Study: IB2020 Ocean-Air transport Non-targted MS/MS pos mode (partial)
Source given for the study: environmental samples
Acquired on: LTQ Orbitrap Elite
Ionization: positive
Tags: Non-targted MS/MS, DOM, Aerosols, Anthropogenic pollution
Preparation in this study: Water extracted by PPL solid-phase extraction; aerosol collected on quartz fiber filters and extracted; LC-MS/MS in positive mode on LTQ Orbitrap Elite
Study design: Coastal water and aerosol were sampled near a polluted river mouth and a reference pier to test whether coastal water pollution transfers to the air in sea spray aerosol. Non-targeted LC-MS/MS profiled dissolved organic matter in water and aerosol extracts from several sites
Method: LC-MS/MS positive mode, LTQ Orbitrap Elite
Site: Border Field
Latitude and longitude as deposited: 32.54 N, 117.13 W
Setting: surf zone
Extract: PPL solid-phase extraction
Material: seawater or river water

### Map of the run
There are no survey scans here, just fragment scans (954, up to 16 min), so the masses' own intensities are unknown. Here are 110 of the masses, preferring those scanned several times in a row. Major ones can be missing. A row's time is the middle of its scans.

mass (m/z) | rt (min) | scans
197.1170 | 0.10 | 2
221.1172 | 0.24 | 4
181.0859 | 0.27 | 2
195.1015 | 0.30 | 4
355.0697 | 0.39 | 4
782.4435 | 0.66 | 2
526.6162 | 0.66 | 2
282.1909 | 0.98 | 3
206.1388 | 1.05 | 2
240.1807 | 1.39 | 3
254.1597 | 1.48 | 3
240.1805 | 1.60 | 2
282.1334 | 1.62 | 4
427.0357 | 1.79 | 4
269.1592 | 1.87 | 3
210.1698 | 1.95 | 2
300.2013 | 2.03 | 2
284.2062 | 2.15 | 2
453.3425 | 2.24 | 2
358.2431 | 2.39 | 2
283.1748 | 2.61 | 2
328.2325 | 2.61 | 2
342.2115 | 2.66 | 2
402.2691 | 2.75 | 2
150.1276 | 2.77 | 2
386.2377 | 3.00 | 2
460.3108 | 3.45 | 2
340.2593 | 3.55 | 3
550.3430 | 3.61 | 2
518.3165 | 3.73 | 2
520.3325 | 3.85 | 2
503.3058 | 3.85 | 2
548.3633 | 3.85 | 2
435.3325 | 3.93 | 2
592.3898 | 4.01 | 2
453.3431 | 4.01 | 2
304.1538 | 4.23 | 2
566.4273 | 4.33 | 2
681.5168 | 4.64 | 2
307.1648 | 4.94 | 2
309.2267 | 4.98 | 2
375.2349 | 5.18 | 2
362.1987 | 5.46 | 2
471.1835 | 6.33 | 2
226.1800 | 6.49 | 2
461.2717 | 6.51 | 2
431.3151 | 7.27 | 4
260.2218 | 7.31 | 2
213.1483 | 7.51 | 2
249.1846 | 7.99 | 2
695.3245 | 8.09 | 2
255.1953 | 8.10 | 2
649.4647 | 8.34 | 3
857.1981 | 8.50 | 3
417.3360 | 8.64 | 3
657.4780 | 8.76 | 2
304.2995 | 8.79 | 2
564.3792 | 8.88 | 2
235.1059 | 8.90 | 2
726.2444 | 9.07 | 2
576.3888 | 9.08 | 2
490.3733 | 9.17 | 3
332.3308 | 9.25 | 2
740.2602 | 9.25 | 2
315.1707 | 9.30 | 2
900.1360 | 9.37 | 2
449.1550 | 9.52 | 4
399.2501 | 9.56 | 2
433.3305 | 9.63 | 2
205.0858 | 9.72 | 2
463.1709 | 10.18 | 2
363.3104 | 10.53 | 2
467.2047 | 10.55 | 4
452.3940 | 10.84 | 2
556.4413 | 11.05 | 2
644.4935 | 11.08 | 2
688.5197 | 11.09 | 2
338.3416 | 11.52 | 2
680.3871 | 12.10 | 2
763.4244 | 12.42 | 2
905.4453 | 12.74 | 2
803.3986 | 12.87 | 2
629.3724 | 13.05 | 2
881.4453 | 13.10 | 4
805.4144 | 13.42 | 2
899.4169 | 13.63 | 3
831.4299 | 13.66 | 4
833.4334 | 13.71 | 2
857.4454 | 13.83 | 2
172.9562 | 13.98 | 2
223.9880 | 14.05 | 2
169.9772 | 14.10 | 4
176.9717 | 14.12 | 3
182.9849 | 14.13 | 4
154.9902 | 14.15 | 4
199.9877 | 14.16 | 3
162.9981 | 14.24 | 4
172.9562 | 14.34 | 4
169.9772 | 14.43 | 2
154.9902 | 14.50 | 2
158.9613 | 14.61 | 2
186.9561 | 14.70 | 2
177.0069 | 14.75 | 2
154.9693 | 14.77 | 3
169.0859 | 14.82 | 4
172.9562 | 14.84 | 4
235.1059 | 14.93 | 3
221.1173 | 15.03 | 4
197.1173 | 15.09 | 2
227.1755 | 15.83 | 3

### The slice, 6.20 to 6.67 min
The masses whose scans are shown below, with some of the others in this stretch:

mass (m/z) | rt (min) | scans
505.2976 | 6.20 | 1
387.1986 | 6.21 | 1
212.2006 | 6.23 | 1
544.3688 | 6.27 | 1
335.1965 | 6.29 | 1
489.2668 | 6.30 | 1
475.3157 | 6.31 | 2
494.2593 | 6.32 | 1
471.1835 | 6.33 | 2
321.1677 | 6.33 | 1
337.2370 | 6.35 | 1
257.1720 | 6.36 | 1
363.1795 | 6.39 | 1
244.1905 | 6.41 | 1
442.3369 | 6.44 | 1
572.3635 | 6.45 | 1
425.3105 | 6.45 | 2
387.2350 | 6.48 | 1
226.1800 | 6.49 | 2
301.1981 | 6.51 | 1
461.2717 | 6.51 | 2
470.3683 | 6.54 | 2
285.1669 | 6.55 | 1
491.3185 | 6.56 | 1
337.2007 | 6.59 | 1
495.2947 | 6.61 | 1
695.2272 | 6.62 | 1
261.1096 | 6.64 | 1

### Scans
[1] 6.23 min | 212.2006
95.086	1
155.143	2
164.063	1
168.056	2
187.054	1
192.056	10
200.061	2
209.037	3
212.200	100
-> Ion formula probably C13H26NO+. May be an in-source fragment.

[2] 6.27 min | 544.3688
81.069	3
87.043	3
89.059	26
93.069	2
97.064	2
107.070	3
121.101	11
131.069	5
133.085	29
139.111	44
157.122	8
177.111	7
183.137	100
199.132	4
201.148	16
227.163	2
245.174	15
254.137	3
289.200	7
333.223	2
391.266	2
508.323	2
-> Likely formula C25H50O11 ([M+NH4]+, ion C25H54NO11+).
Fragment ions:
  89.059: C4H9O2+
  121.101: C9H13+
  131.069: C6H11O3+
  133.085: C6H13O3+
  139.111: C9H15O+
  157.122: C9H17O2+
  177.111: C8H17O4+
  183.137: C11H19O2+
  199.132: C11H19O3+
  201.148: C11H21O3+
  245.174: C13H25O4+
  289.200: C15H29O5+

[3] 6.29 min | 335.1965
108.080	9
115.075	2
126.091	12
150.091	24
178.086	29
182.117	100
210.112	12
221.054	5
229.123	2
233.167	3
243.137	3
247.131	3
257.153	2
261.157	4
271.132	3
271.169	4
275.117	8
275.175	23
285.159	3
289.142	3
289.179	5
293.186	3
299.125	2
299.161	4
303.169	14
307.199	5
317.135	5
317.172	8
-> Ion formula probably C18H27N2O4+.
Fragment ions:
  108.080: C7H10N+
  126.091: C7H12NO+
  150.091: C9H12NO+
  178.086: C10H12NO2+
  182.117: C10H16NO2+
  210.112: C11H16NO3+
  221.054: C10H9N2O4+
  275.175: C16H23N2O2+ loss of C2H4O2
  303.169: C17H23N2O3+ loss of CH4O

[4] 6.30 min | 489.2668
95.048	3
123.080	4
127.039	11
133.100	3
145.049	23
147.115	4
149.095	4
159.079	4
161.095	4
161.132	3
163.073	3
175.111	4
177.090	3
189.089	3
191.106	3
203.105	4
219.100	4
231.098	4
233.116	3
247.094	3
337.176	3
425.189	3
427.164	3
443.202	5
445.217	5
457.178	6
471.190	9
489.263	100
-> Likely formula C22H42O10 ([M+Na]+, ion C22H42NaO10+). Another ion of the same compound would help confirm this.
Fragment ions:
  95.048: C6H7O+
  123.080: C8H11O+
  127.039: C6H7O3+
  133.100: C10H13+
  145.049: C6H9O4+
  147.115: C11H15+
  149.095: C10H13O+
  159.079: C11H11O+
  161.095: C11H13O+
  161.132: C12H17+
  163.073: C8H12NaO2+
  175.111: C12H15O+
  177.090: C11H13O2+
  189.089: C12H13O2+
  191.106: C12H15O2+
  203.105: C13H15O2+
  219.100: C13H15O3+
  233.116: C14H17O3+
  247.094: C14H15O4+
  489.263: precursor

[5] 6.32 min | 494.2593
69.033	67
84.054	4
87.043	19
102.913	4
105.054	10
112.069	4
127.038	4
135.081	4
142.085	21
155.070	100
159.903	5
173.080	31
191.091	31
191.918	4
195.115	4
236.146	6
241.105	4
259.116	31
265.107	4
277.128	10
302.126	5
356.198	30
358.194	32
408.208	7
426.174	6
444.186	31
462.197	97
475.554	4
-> Ion formula probably C22H40NO11+.
Fragment ions:
  69.033: C4H5O+
  87.043: C4H7O2+
  105.054: C4H9O3+
  127.038: C6H7O3+
  135.081: C9H11O+
  142.085: C7H12NO2+
  155.070: C8H11O3+
  173.080: C8H13O4+
  191.091: C8H15O5+
  259.116: C12H19O6+

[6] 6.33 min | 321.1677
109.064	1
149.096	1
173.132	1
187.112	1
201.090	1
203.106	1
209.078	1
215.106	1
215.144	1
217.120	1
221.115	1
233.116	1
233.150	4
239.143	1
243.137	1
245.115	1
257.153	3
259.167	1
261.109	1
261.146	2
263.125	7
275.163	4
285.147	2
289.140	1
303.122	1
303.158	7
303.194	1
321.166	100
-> Likely formula C16H26O5 ([M+Na]+, ion C16H26NaO5+). This scan alone may not settle the call.
Fragment ions:
  109.064: C7H9O+
  149.096: C10H13O+
  173.132: C13H17+
  187.112: C13H15O+
  201.090: C13H13O2+
  203.106: C13H15O2+
  209.078: C9H14NaO4+
  215.106: C14H15O2+
  217.120: C12H18NaO2+
  221.115: C11H18NaO3+
  233.116: C14H17O3+
  233.150: C13H22NaO2+ loss of C3H4O3
  243.137: C16H19O2+
  261.109: C13H18NaO4+ loss of C3H8O
  263.125: C13H20NaO4+ loss of C3H6O
  289.140: C15H22NaO4+ loss of CH4O
  321.166: precursor
Ranked candidates for C16H26O5 [M+Na]+:
  CC1CCC2(C)C(C)C(O)OC3OC4(C)CCC1C32OO4, p=11%
  CC1CCC2C(C)C(O)OC3OC4(C)CCC1C32COO4, p=6%
  CC1CCC2C(C)C(O)OC3OC4(C)CCCC1C32OO4, p=3%
  not listed, p=80%

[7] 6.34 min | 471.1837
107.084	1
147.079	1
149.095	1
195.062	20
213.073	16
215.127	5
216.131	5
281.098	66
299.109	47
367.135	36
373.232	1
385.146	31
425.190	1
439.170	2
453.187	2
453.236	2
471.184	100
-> [M+Na]+ of C20H32O11, probably CC(O)CC(=O)OC(C)CC(=O)OC(C)CC(=O)OC(C)CC(=O)OC(C)CC(=O)O. Likely class: Carboxylic acids and derivatives.
Fragment ions:
  195.062: C8H12NaO4+
  213.073: C8H14NaO5+
  215.127: C11H19O4+
  281.098: C12H18NaO6+
  299.109: C12H20NaO7+
  367.135: C16H24NaO8+
  385.146: C16H26NaO9+ loss of C4H6O2
  471.184: precursor
Ranked candidates for C20H32O11 [M+Na]+:
  CC(O)CC(=O)OC(C)CC(=O)OC(C)CC(=O)OC(C)CC(=O)OC(C)CC(=O)O, p=77%
  not listed, p=23%

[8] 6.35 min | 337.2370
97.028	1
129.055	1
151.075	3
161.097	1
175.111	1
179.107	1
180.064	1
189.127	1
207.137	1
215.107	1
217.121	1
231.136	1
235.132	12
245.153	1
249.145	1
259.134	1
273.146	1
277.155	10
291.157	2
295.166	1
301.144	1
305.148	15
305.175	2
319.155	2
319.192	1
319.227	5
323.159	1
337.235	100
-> The ion is C20H33O4+. This scan alone may not settle the call.

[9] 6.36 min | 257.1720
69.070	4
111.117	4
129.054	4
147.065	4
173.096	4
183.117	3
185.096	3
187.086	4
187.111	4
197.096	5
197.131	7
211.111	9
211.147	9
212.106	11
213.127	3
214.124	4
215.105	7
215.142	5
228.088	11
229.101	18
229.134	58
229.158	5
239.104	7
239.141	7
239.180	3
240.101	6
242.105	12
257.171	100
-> Low-mass fragments fit 129.054 C6H9O3+. No formula scored well. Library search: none.

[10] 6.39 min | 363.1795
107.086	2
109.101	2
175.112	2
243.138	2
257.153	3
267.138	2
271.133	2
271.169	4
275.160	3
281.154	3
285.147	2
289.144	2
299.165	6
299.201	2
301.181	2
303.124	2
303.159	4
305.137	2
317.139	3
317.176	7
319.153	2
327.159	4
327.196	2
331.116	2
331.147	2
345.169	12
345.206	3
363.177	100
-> The ion is C20H27O6+. This scan alone may not settle the call.

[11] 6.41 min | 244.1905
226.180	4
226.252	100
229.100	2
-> The ion is C13H26NO3+. This scan alone may not settle the call.

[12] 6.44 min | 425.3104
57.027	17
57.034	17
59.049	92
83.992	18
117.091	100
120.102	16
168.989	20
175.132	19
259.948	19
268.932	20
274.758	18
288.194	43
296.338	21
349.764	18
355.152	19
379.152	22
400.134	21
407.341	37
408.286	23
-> [M+H]+ of C21H44O8, probably PPG (7), CC(O)COC(C)COC(C)COC(C)COC(C)COC(C)COC(C)CO.

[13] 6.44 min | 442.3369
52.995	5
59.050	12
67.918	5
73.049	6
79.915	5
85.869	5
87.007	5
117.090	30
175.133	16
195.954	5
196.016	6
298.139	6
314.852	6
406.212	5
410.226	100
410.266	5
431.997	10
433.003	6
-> Elutes with scan 12, and the two masses fit one molecule, C21H44O8, as [M+H]+ there and [M+NH4]+ here. The ion is then C21H48NO8+.

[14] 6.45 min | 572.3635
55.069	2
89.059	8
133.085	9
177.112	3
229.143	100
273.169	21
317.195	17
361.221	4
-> Tentatively O=C(CCCCCCCCC(=O)OCCOCCOCCOCCO)OCCOCCOCCOCCO (C26H50O12, [M+NH4]+).
Fragment ions:
  89.059: C4H9O2+
  133.085: C6H13O3+
  229.143: C12H21O4+
  273.169: C14H25O5+
Ranked candidates for C26H50O12 [M+NH4]+:
  O=C(CCCCCCCCC(=O)OCCOCCOCCOCCO)OCCOCCOCCOCCO, p=66%
  not listed, p=34%

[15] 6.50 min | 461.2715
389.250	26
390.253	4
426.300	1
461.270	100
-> Likely formula C21H42O9 ([M+Na]+, ion C21H42NaO9+). This scan alone may not settle the call.
Fragment ions:
  389.250: C18H38NaO7+ loss of C3H4O2
  461.270: precursor
Ranked candidates for C21H42O9 [M+Na]+:
  CCCCCCOCCOCCOCCOCCOCCOCCOCCC(=O)O, p=42%
  CC(O)COC(C)COC(C)COC(C)COC(C)COC(C)COCCC(=O)O, p=6%
  not listed, p=52%

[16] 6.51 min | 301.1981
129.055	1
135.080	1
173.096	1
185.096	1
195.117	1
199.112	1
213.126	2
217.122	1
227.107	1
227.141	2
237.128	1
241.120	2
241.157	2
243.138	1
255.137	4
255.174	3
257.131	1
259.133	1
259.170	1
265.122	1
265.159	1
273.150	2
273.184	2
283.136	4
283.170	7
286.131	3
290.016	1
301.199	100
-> No formula scored well. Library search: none.

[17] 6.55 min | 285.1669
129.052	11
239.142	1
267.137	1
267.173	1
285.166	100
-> Likely formula C13H26O5 ([M+Na]+, ion C13H26NaO5+).
Fragment ions:
  129.052: C4H10NaO3+
  285.166: precursor

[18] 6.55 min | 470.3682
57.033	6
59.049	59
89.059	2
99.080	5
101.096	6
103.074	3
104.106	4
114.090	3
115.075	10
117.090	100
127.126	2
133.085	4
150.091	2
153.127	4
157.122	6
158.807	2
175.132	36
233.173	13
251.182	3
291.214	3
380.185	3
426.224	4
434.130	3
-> Likely formula C23H48O8 ([M+NH4]+, ion C23H52NO8+). Likely class: Organooxygen compounds.
Fragment ions:
  57.033: C3H5O+
  59.049: C3H7O+
  99.080: C6H11O+
  101.096: C6H13O+
  115.075: C6H11O2+
  117.090: C6H13O2+
  133.085: C6H13O3+
  157.122: C9H17O2+
  175.132: C9H19O3+
  233.173: C12H25O4+
Ranked candidates for C23H48O8 [M+NH4]+:
  CCOCC(C)OCC(C)OCC(C)OCC(C)OCC(C)OCC(C)OCC(C)O, p=19%
  CCOC(C)COC(C)COC(C)COC(C)COC(C)COC(C)COC(C)CO, p=18%
  not listed, p=63%

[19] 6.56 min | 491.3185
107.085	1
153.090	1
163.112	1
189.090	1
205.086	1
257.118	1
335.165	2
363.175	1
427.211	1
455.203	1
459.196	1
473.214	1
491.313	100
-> Low-mass fragments fit 153.090 C9H13O2+, 107.085 C8H11+. No formula scored well. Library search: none.

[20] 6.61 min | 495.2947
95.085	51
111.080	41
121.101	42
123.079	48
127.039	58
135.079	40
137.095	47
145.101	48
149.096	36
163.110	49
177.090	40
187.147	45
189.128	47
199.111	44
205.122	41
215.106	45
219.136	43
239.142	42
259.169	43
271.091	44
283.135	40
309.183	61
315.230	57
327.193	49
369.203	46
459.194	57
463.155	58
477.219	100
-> Ion formula probably C27H43O8+.
Fragment ions:
  95.085: C7H11+
  111.080: C7H11O+
  121.101: C9H13+
  123.079: C8H11O+
  127.039: C6H7O3+
  135.079: C9H11O+
  137.095: C9H13O+
  145.101: C11H13+
  149.096: C10H13O+
  177.090: C11H13O2+
  187.147: C14H19+
  199.111: C14H15O+
  205.122: C13H17O2+
  215.106: C14H15O2+
  239.142: C17H19O+
  259.169: C17H23O2+
  315.230: C21H31O2+

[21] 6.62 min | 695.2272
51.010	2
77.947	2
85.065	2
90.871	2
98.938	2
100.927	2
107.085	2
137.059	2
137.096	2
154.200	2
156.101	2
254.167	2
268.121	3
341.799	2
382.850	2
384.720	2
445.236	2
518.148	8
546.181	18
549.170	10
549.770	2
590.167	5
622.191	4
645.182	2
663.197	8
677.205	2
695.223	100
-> Mass differences fit CH4O to 663.197. Low-mass fragments fit 156.101 C8H14NO2+, 137.096 C9H13O+, 137.059 C8H9O2+, 107.085 C8H11+, 85.065 C5H9O+. No formula scored well. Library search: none.

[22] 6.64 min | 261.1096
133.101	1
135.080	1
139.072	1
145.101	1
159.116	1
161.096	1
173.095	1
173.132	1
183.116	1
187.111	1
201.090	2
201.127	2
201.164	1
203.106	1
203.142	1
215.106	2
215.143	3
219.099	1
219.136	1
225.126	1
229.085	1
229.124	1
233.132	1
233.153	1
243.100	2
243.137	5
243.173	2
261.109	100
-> Ion formula probably C13H18NaO4+. This scan alone may not settle the call.

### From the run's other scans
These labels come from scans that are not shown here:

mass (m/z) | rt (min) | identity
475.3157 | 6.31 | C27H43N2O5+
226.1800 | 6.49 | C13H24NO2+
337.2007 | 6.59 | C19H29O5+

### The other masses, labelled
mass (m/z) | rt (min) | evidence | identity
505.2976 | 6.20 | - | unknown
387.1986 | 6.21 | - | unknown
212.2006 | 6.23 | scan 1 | tentatively C13H26NO+
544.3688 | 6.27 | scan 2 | probably C25H50O11 [M+NH4]+
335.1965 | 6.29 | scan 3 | tentatively C18H27N2O4+
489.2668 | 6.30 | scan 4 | probably C22H42O10 [M+Na]+
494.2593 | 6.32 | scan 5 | tentatively C22H40NO11+
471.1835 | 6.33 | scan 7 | likely CC(O)CC(=O)OC(C)CC(=O)OC(C)CC(=O)OC(C)CC(=O)OC(C)CC(=O)O, C20H32O11 [M+Na]+
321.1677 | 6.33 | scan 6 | probably C16H26O5 [M+Na]+
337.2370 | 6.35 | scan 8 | probably C20H33O4+
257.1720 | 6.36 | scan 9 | unknown
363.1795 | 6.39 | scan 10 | probably C20H27O6+
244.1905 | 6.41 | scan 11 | probably C13H26NO3+
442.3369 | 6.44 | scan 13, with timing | probably [M+NH4]+ of the molecule that gives 425.3105 (likely PPG (7)), usually a lab contaminant
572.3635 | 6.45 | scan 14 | tentatively O=C(CCCCCCCCC(=O)OCCOCCOCCOCCO)OCCOCCOCCOCCO, C26H50O12 [M+NH4]+, usually a lab contaminant
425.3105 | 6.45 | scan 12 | likely PPG (7), C21H44O8 [M+H]+, usually a lab contaminant
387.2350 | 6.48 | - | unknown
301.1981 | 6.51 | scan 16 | unknown
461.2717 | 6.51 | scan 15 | probably C21H42O9 [M+Na]+
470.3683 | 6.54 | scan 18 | probably C23H48O8 [M+NH4]+
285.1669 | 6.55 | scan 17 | probably C13H26O5 [M+Na]+
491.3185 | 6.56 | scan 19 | unknown
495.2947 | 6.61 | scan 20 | tentatively C27H43O8+
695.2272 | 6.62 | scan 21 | unknown
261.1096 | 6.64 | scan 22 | tentatively C13H18NaO4+

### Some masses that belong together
- At 6.45 min, 2 masses probably come from one molecule, likely PPG (7) (C21H44O8), usually a lab contaminant: 425.3105 [M+H]+ and 442.3369 [M+NH4]+.